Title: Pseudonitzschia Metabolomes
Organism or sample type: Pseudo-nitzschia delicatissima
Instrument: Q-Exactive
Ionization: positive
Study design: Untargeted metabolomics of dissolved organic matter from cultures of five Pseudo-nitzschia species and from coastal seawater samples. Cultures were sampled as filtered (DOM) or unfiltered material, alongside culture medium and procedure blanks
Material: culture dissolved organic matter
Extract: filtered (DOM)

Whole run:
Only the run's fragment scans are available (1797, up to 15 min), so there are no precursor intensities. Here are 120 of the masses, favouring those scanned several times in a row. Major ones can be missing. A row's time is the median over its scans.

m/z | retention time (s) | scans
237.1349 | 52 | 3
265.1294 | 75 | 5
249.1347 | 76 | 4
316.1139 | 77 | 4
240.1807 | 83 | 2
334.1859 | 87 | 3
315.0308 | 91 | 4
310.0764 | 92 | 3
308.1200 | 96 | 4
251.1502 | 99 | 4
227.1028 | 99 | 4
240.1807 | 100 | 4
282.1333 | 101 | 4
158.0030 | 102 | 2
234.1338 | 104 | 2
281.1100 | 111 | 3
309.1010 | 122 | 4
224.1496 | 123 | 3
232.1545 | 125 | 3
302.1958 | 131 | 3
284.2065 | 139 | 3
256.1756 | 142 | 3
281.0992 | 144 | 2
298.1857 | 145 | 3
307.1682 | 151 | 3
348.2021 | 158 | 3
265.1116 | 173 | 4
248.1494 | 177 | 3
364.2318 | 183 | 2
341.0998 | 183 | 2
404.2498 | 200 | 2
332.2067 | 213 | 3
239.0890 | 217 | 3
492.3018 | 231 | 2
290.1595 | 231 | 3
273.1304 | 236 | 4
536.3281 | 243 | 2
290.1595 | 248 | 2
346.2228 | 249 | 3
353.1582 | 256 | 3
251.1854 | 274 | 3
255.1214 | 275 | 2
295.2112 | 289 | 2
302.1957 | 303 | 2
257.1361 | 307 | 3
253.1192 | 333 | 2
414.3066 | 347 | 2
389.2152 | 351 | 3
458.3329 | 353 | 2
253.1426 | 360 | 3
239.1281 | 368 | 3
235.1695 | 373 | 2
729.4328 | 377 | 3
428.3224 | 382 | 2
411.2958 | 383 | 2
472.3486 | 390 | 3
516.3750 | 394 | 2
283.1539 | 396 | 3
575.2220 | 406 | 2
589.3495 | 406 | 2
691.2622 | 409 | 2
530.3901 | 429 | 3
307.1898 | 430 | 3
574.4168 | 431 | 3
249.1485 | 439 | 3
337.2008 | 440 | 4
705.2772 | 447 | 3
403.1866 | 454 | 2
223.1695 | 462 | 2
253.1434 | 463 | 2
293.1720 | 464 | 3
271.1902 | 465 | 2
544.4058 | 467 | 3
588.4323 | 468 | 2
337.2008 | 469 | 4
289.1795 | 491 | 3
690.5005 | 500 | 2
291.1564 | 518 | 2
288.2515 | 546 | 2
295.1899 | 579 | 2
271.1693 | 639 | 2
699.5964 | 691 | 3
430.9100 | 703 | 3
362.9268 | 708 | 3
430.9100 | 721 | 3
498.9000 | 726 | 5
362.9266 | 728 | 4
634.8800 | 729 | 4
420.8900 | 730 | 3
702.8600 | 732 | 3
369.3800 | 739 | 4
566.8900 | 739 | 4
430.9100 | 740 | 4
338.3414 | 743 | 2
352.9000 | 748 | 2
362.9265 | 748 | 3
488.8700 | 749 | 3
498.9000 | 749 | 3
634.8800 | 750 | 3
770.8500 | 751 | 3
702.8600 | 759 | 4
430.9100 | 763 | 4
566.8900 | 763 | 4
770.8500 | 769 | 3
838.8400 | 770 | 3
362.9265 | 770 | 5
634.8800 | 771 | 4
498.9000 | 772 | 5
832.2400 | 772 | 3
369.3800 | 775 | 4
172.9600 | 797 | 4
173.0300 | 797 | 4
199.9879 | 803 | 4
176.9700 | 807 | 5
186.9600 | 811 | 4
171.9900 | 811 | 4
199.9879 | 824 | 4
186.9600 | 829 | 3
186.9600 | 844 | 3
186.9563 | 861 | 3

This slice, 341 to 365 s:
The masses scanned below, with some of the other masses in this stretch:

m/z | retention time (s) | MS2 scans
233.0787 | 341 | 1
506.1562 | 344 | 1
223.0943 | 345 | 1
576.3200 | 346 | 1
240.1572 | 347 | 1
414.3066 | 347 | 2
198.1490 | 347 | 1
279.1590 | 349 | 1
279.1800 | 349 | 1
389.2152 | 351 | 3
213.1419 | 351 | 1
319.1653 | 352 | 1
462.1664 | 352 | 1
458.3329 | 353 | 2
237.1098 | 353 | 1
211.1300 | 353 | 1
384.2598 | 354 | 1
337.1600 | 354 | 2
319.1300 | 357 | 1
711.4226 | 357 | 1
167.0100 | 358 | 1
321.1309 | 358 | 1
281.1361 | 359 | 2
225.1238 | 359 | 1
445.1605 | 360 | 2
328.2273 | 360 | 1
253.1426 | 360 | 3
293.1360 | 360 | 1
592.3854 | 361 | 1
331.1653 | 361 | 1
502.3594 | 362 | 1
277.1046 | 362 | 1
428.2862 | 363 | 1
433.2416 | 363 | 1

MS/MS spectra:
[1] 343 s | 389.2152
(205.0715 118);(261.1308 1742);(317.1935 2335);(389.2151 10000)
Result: [M+Na]+ of C17H34O8; best candidate, uncertain: CCCCOCCOCCOCCOCCOCCOCCC(=O)O. Likely class: Carboxylic acids and derivatives.
Peak assignments: 205.0715 = C8H13O6+; 261.1308 = C10H22NaO6+; 317.1935 = C14H30NaO6+; 389.2151 = precursor
Chance of each structure for C17H34O8 [M+Na]+: CCCCOCCOCCOCCOCCOCCOCCC(=O)O: 0.66; something else: 0.34

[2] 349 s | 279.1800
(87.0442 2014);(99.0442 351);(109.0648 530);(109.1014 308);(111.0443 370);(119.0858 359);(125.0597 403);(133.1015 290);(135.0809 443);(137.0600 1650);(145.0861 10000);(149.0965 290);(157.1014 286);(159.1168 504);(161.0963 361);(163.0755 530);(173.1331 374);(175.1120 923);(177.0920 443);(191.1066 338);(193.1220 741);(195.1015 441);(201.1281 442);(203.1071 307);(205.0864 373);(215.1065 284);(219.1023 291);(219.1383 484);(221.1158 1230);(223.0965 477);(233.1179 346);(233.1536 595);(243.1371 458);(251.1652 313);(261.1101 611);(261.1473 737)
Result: Ion C13H27O6+, likely [M+H]+ of C13H26O6; structure open.
Peak assignments: 87.0442 = C4H7O2+; 109.0648 = C7H9O+; 125.0597 = C7H9O2+; 135.0809 = C9H11O+; 137.0600 = C8H9O2+; 145.0861 = C7H13O3+; 159.1168 = C12H15+; 163.0755 = C10H11O2+; 175.1120 = C12H15O+; 177.0920 = C11H13O2+; 193.1220 = C12H17O2+; 195.1015 = C11H15O3+

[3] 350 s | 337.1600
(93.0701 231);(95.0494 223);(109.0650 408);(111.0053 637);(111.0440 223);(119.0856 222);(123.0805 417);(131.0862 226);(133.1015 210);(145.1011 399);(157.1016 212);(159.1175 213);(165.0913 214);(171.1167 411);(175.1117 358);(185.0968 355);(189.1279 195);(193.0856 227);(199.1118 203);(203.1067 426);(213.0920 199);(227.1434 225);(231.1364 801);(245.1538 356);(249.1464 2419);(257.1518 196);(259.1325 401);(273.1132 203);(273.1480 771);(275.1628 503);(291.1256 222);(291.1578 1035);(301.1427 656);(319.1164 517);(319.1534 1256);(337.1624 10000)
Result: Best ion formula, uncertain: C16H26NaO6+.
Peak assignments: 93.0701 = C7H9+; 95.0494 = C6H7O+; 109.0650 = C7H9O+; 111.0053 = C3H4NaO3+; 111.0440 = C6H7O2+; 119.0856 = C9H11+; 123.0805 = C8H11O+; 131.0862 = C10H11+; 133.1015 = C10H13+; 145.1011 = C11H13+; 157.1016 = C12H13+; 159.1175 = C12H15+; 165.0913 = C10H13O2+; 171.1167 = C13H15+; 175.1117 = C12H15O+; 185.0968 = C13H13O+; 189.1279 = C13H17O+; 193.0856 = C11H13O3+; 199.1118 = C14H15O+; 203.1067 = C13H15O2+; 213.0920 = C14H13O2+; 231.1364 = C13H20NaO2+; 245.1538 = C16H21O2+; 249.1464 = C13H22NaO3+; 257.1518 = C15H22NaO2+; 259.1325 = C16H19O3+; 275.1628 = C15H24NaO3+; 291.1578 = C15H24NaO4+; 337.1624 = precursor

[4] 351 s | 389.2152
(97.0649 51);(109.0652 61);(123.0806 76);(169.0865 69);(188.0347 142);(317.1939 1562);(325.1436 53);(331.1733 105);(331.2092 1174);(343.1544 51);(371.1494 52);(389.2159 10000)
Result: Ion C17H34NaO8+, likely [M+Na]+ of C17H34O8; structure open.
Peak assignments: 123.0806 = C8H11O+; 169.0865 = C9H13O3+; 317.1939 = C14H30NaO6+; 331.1733 = C14H28NaO7+; 331.2092 = C15H32NaO6+; 389.2159 = precursor
Chance of each structure for C17H34O8 [M+Na]+: CCCCOCCOCCOCCOCCOCCOCCC(=O)O: 0.23; CC(O)COC(C)COC(C)COC(C)COC(C)COCC(=O)O (in silico): 0.07; something else: 0.70

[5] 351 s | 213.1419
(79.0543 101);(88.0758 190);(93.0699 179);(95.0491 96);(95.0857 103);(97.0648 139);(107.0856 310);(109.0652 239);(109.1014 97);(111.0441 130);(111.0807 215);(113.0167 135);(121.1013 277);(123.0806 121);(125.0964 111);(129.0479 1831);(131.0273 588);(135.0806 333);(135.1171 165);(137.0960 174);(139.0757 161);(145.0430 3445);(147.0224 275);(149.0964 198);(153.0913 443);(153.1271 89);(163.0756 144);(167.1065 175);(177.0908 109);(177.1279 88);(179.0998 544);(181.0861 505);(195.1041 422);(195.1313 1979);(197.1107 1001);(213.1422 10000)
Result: Mass differences fit H2O to 195.1313. By mass alone: 121.1013 C9H13+, 107.0856 C8H11+, 93.0699 C7H9+. No confident formula. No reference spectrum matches.

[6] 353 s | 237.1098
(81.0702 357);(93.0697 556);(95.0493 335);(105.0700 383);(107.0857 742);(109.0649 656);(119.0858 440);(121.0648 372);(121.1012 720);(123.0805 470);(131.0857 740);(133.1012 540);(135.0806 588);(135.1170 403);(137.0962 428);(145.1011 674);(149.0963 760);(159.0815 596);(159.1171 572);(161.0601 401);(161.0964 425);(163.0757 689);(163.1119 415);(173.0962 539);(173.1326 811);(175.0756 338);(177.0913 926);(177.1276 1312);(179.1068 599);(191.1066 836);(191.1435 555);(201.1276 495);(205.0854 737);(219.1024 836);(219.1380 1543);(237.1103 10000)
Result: Best ion formula, uncertain: C11H18NaO4+.
Peak assignments: 81.0702 = C6H9+; 93.0697 = C7H9+; 95.0493 = C6H7O+; 105.0700 = C8H9+; 107.0857 = C8H11+; 109.0649 = C7H9O+; 119.0858 = C9H11+; 121.0648 = C8H9O+; 121.1012 = C9H13+; 123.0805 = C8H11O+; 131.0857 = C10H11+; 133.1012 = C10H13+; 135.0806 = C9H11O+; 135.1170 = C10H15+; 137.0962 = C9H13O+; 145.1011 = C11H13+; 149.0963 = C10H13O+; 159.0815 = C11H11O+; 161.0964 = C11H13O+; 163.0757 = C10H11O2+; 163.1119 = C11H15O+; 177.0913 = C11H13O2+; 179.1068 = C11H15O2+; 237.1103 = precursor

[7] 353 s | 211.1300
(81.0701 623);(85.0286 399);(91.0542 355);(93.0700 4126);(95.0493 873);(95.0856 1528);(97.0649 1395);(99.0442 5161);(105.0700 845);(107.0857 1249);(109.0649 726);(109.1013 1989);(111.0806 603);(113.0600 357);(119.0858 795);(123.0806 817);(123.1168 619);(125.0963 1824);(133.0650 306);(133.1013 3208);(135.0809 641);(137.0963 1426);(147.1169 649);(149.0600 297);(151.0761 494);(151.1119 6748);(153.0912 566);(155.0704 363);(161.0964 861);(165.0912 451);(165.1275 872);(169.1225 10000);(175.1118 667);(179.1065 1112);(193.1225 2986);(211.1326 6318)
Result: By mass alone: 169.1225 C10H17O2+, 137.0963 C9H13O+, 135.0809 C9H11O+. Formula candidates: C10H20NaO3+, score 0.09. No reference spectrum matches.

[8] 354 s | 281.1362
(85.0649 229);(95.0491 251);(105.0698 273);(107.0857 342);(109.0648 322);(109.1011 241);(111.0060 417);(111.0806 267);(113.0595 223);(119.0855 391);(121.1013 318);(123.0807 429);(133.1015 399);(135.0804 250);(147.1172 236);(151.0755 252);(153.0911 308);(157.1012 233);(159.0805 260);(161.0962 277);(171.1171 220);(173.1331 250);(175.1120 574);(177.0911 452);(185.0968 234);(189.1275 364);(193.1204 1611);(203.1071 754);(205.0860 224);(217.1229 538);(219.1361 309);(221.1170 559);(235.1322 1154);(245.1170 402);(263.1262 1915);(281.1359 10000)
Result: Ion C13H22NaO5+, likely [M+Na]+ of C13H22O5; structure open.
Peak assignments: 85.0649 = C5H9O+; 95.0491 = C6H7O+; 105.0698 = C8H9+; 107.0857 = C8H11+; 109.0648 = C7H9O+; 109.1011 = C8H13+; 111.0060 = C3H4NaO3+; 111.0806 = C7H11O+; 113.0595 = C6H9O2+; 119.0855 = C9H11+; 121.1013 = C9H13+; 123.0807 = C8H11O+; 133.1015 = C10H13+; 135.0804 = C9H11O+; 147.1172 = C11H15+; 151.0755 = C9H11O2+; 153.0911 = C9H13O2+; 157.1012 = C12H13+; 159.0805 = C11H11O+; 161.0962 = C11H13O+; 175.1120 = C12H15O+; 177.0911 = C11H13O2+; 185.0968 = C13H13O+; 189.1275 = C13H17O+; 193.1204 = C10H18NaO2+; 203.1071 = C13H15O2+; 219.1361 = C12H20NaO2+; 221.1170 = C13H17O3+; 263.1262 = C13H20NaO4+; 281.1359 = precursor

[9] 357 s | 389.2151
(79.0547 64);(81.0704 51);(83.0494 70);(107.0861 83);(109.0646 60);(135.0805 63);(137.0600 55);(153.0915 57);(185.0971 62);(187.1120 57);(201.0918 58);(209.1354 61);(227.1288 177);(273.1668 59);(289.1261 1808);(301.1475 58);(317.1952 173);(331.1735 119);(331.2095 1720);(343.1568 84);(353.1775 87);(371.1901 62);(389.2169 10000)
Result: Ion C17H34NaO8+, likely [M+Na]+ of C17H34O8; structure open. A better scan would help confirm this.
Peak assignments: 107.0861 = C8H11+; 289.1261 = C11H22NaO7+; 331.1735 = C14H28NaO7+; 331.2095 = C15H32NaO6+; 389.2169 = precursor
Chance of each structure for C17H34O8 [M+Na]+: CCCCOCCOCCOCCOCCOCCOCCC(=O)O: 0.19; CC(O)COC(C)COC(C)COC(C)COC(C)COCC(=O)O (in silico): 0.05; something else: 0.76

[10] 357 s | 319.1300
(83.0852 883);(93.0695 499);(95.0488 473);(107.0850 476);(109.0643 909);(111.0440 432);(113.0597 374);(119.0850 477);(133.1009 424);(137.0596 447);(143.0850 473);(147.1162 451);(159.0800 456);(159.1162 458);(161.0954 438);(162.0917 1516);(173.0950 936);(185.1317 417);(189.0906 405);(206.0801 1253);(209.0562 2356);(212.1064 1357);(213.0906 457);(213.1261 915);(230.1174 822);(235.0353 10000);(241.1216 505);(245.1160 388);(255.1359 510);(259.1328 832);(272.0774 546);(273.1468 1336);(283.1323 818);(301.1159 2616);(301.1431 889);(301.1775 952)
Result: Likely metal adduct ion.

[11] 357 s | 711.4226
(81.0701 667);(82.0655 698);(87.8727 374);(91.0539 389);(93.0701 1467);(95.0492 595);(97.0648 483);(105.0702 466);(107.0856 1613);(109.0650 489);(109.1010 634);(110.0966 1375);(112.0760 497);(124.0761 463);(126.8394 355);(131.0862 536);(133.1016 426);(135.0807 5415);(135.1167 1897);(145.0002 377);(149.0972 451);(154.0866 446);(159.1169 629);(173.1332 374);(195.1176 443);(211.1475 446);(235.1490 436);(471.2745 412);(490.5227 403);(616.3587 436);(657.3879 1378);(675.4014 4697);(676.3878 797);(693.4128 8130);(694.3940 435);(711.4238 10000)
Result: Best ion formula, uncertain: C40H59N2O9+.
Peak assignments: 81.0701 = C6H9+; 82.0655 = C5H8N+; 91.0539 = C7H7+; 93.0701 = C7H9+; 95.0492 = C6H7O+; 97.0648 = C6H9O+; 105.0702 = C8H9+; 107.0856 = C8H11+; 109.0650 = C7H9O+; 109.1010 = C8H13+; 110.0966 = C7H12N+; 112.0760 = C6H10NO+; 124.0761 = C7H10NO+; 131.0862 = C10H11+; 133.1016 = C10H13+; 135.0807 = C9H11O+; 135.1167 = C10H15+; 149.0972 = C10H13O+; 154.0866 = C8H12NO2+; 159.1169 = C12H15+; 173.1332 = C13H17+; 195.1176 = C15H15+; 211.1475 = C16H19+; 235.1490 = C18H19+; 471.2745 = C28H39O6+; 675.4014 = C40H55N2O7+; 676.3878 = C40H54NO8+; 693.4128 = C40H57N2O8+; 694.3940 = C40H56NO9+; 711.4238 = precursor

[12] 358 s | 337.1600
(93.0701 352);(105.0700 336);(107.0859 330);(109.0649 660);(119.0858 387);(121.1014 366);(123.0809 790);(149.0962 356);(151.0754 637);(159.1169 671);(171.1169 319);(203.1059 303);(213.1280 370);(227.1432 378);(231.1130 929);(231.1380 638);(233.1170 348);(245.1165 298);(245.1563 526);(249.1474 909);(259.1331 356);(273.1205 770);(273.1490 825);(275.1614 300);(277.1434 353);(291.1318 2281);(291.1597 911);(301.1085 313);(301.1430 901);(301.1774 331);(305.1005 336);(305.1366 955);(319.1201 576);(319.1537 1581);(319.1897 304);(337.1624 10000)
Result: By mass alone: 171.1169 C13H15+, 159.1169 C12H15+, 149.0962 C10H13O+, 123.0809 C8H11O+, 121.1014 C9H13+, 119.0858 C9H11+, 109.0649 C7H9O+, 107.0859 C8H11+, 105.0700 C8H9+, 93.0701 C7H9+. No confident formula. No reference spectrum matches.

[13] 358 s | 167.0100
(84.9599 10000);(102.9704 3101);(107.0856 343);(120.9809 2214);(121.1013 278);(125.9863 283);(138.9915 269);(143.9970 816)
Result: Reads as calcium adduct ion (CaC3H8N2O2Na+).

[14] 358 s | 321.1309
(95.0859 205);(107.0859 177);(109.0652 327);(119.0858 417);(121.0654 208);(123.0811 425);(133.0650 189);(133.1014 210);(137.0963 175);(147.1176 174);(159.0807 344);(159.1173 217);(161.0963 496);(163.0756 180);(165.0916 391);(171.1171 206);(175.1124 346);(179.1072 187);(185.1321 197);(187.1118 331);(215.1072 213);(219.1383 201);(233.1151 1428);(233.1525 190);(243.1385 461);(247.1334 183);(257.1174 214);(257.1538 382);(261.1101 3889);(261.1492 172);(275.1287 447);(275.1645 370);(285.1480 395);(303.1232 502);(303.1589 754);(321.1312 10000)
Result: Ion C15H22NaO6+, likely [M+Na]+ of C15H22O6; structure open.
Peak assignments: 95.0859 = C7H11+; 107.0859 = C8H11+; 109.0652 = C7H9O+; 119.0858 = C9H11+; 121.0654 = C8H9O+; 123.0811 = C8H11O+; 133.0650 = C9H9O+; 133.1014 = C10H13+; 137.0963 = C9H13O+; 147.1176 = C11H15+; 159.0807 = C11H11O+; 159.1173 = C12H15+; 161.0963 = C11H13O+; 163.0756 = C10H11O2+; 165.0916 = C10H13O2+; 171.1171 = C13H15+; 175.1124 = C12H15O+; 179.1072 = C11H15O2+; 185.1321 = C14H17+; 187.1118 = C13H15O+; 215.1072 = C14H15O2+; 219.1383 = C14H19O2+; 233.1151 = C12H18NaO3+; 233.1525 = C13H22NaO2+; 247.1334 = C15H19O3+; 261.1101 = C13H18NaO4+; 321.1312 = precursor

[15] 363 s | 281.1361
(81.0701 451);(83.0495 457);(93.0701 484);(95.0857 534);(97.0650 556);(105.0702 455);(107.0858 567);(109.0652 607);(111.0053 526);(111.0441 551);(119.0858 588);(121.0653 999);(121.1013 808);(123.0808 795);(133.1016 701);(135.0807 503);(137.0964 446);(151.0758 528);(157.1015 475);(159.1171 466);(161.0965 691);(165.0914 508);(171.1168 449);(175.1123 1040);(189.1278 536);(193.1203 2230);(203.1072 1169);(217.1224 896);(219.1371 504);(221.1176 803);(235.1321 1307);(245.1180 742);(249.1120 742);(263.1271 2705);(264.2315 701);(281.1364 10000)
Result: Ion C13H22NaO5+, likely [M+Na]+ of C13H22O5; structure open.
Peak assignments: 81.0701 = C6H9+; 83.0495 = C5H7O+; 93.0701 = C7H9+; 95.0857 = C7H11+; 97.0650 = C6H9O+; 105.0702 = C8H9+; 107.0858 = C8H11+; 109.0652 = C7H9O+; 111.0053 = C3H4NaO3+; 111.0441 = C6H7O2+; 119.0858 = C9H11+; 121.0653 = C8H9O+; 121.1013 = C9H13+; 123.0808 = C8H11O+; 133.1016 = C10H13+; 135.0807 = C9H11O+; 137.0964 = C9H13O+; 151.0758 = C9H11O2+; 157.1015 = C12H13+; 159.1171 = C12H15+; 161.0965 = C11H13O+; 165.0914 = C10H13O2+; 175.1123 = C12H15O+; 189.1278 = C13H17O+; 193.1203 = C10H18NaO2+; 203.1072 = C13H15O2+; 221.1176 = C13H17O3+; 281.1364 = precursor

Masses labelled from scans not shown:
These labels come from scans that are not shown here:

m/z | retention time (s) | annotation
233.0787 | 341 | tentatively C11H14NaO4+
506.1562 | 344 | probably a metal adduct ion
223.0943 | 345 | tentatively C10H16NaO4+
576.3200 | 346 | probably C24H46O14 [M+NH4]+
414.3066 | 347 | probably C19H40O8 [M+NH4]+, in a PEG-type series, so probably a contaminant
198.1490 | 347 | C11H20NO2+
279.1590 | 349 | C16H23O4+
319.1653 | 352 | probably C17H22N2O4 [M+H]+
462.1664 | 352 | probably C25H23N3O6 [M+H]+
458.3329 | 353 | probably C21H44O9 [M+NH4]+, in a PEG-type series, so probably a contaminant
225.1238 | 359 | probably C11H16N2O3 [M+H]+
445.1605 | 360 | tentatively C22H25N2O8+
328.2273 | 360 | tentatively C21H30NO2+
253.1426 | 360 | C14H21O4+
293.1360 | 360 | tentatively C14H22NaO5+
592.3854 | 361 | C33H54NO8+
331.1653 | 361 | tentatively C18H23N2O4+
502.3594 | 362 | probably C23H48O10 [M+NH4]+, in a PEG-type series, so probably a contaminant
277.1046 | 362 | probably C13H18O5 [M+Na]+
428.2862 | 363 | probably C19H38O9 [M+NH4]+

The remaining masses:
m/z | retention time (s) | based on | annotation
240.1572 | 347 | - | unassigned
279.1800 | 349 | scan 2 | probably C13H26O6 [M+H]+
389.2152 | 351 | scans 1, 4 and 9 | tentatively CCCCOCCOCCOCCOCCOCCOCCC(=O)O, C17H34O8 [M+Na]+, usually a lab contaminant
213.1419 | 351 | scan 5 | unassigned
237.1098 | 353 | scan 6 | tentatively C11H18NaO4+
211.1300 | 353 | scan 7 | unassigned
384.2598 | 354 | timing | probably [M+NH4]+ of the molecule that gives 389.2152 (tentatively CCCCOCCOCCOCCOCCOCCOCCC(=O)O), usually a lab contaminant
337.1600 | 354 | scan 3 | tentatively C16H26NaO6+
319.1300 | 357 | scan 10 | probably a metal adduct ion
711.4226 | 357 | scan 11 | tentatively C40H59N2O9+
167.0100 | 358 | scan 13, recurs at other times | probably a calcium adduct ion (perhaps background, or a peak's tail)
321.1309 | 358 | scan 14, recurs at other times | probably C15H22O6 [M+Na]+ (perhaps background, or a peak's tail)
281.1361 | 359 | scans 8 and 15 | probably C13H22O5 [M+Na]+
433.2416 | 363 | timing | probably [M+Na]+ of the molecule that gives 428.2862 (C19H38O9)

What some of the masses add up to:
- At 351 s, 2 masses probably come from one molecule, tentatively CCCCOCCOCCOCCOCCOCCOCCC(=O)O (C17H34O8), usually a lab contaminant: 389.2152 [M+Na]+ and 384.2598 [M+NH4]+.
- At 363 s, 2 masses probably come from one molecule, C19H38O9: 428.2862 [M+NH4]+ and 433.2416 [M+Na]+.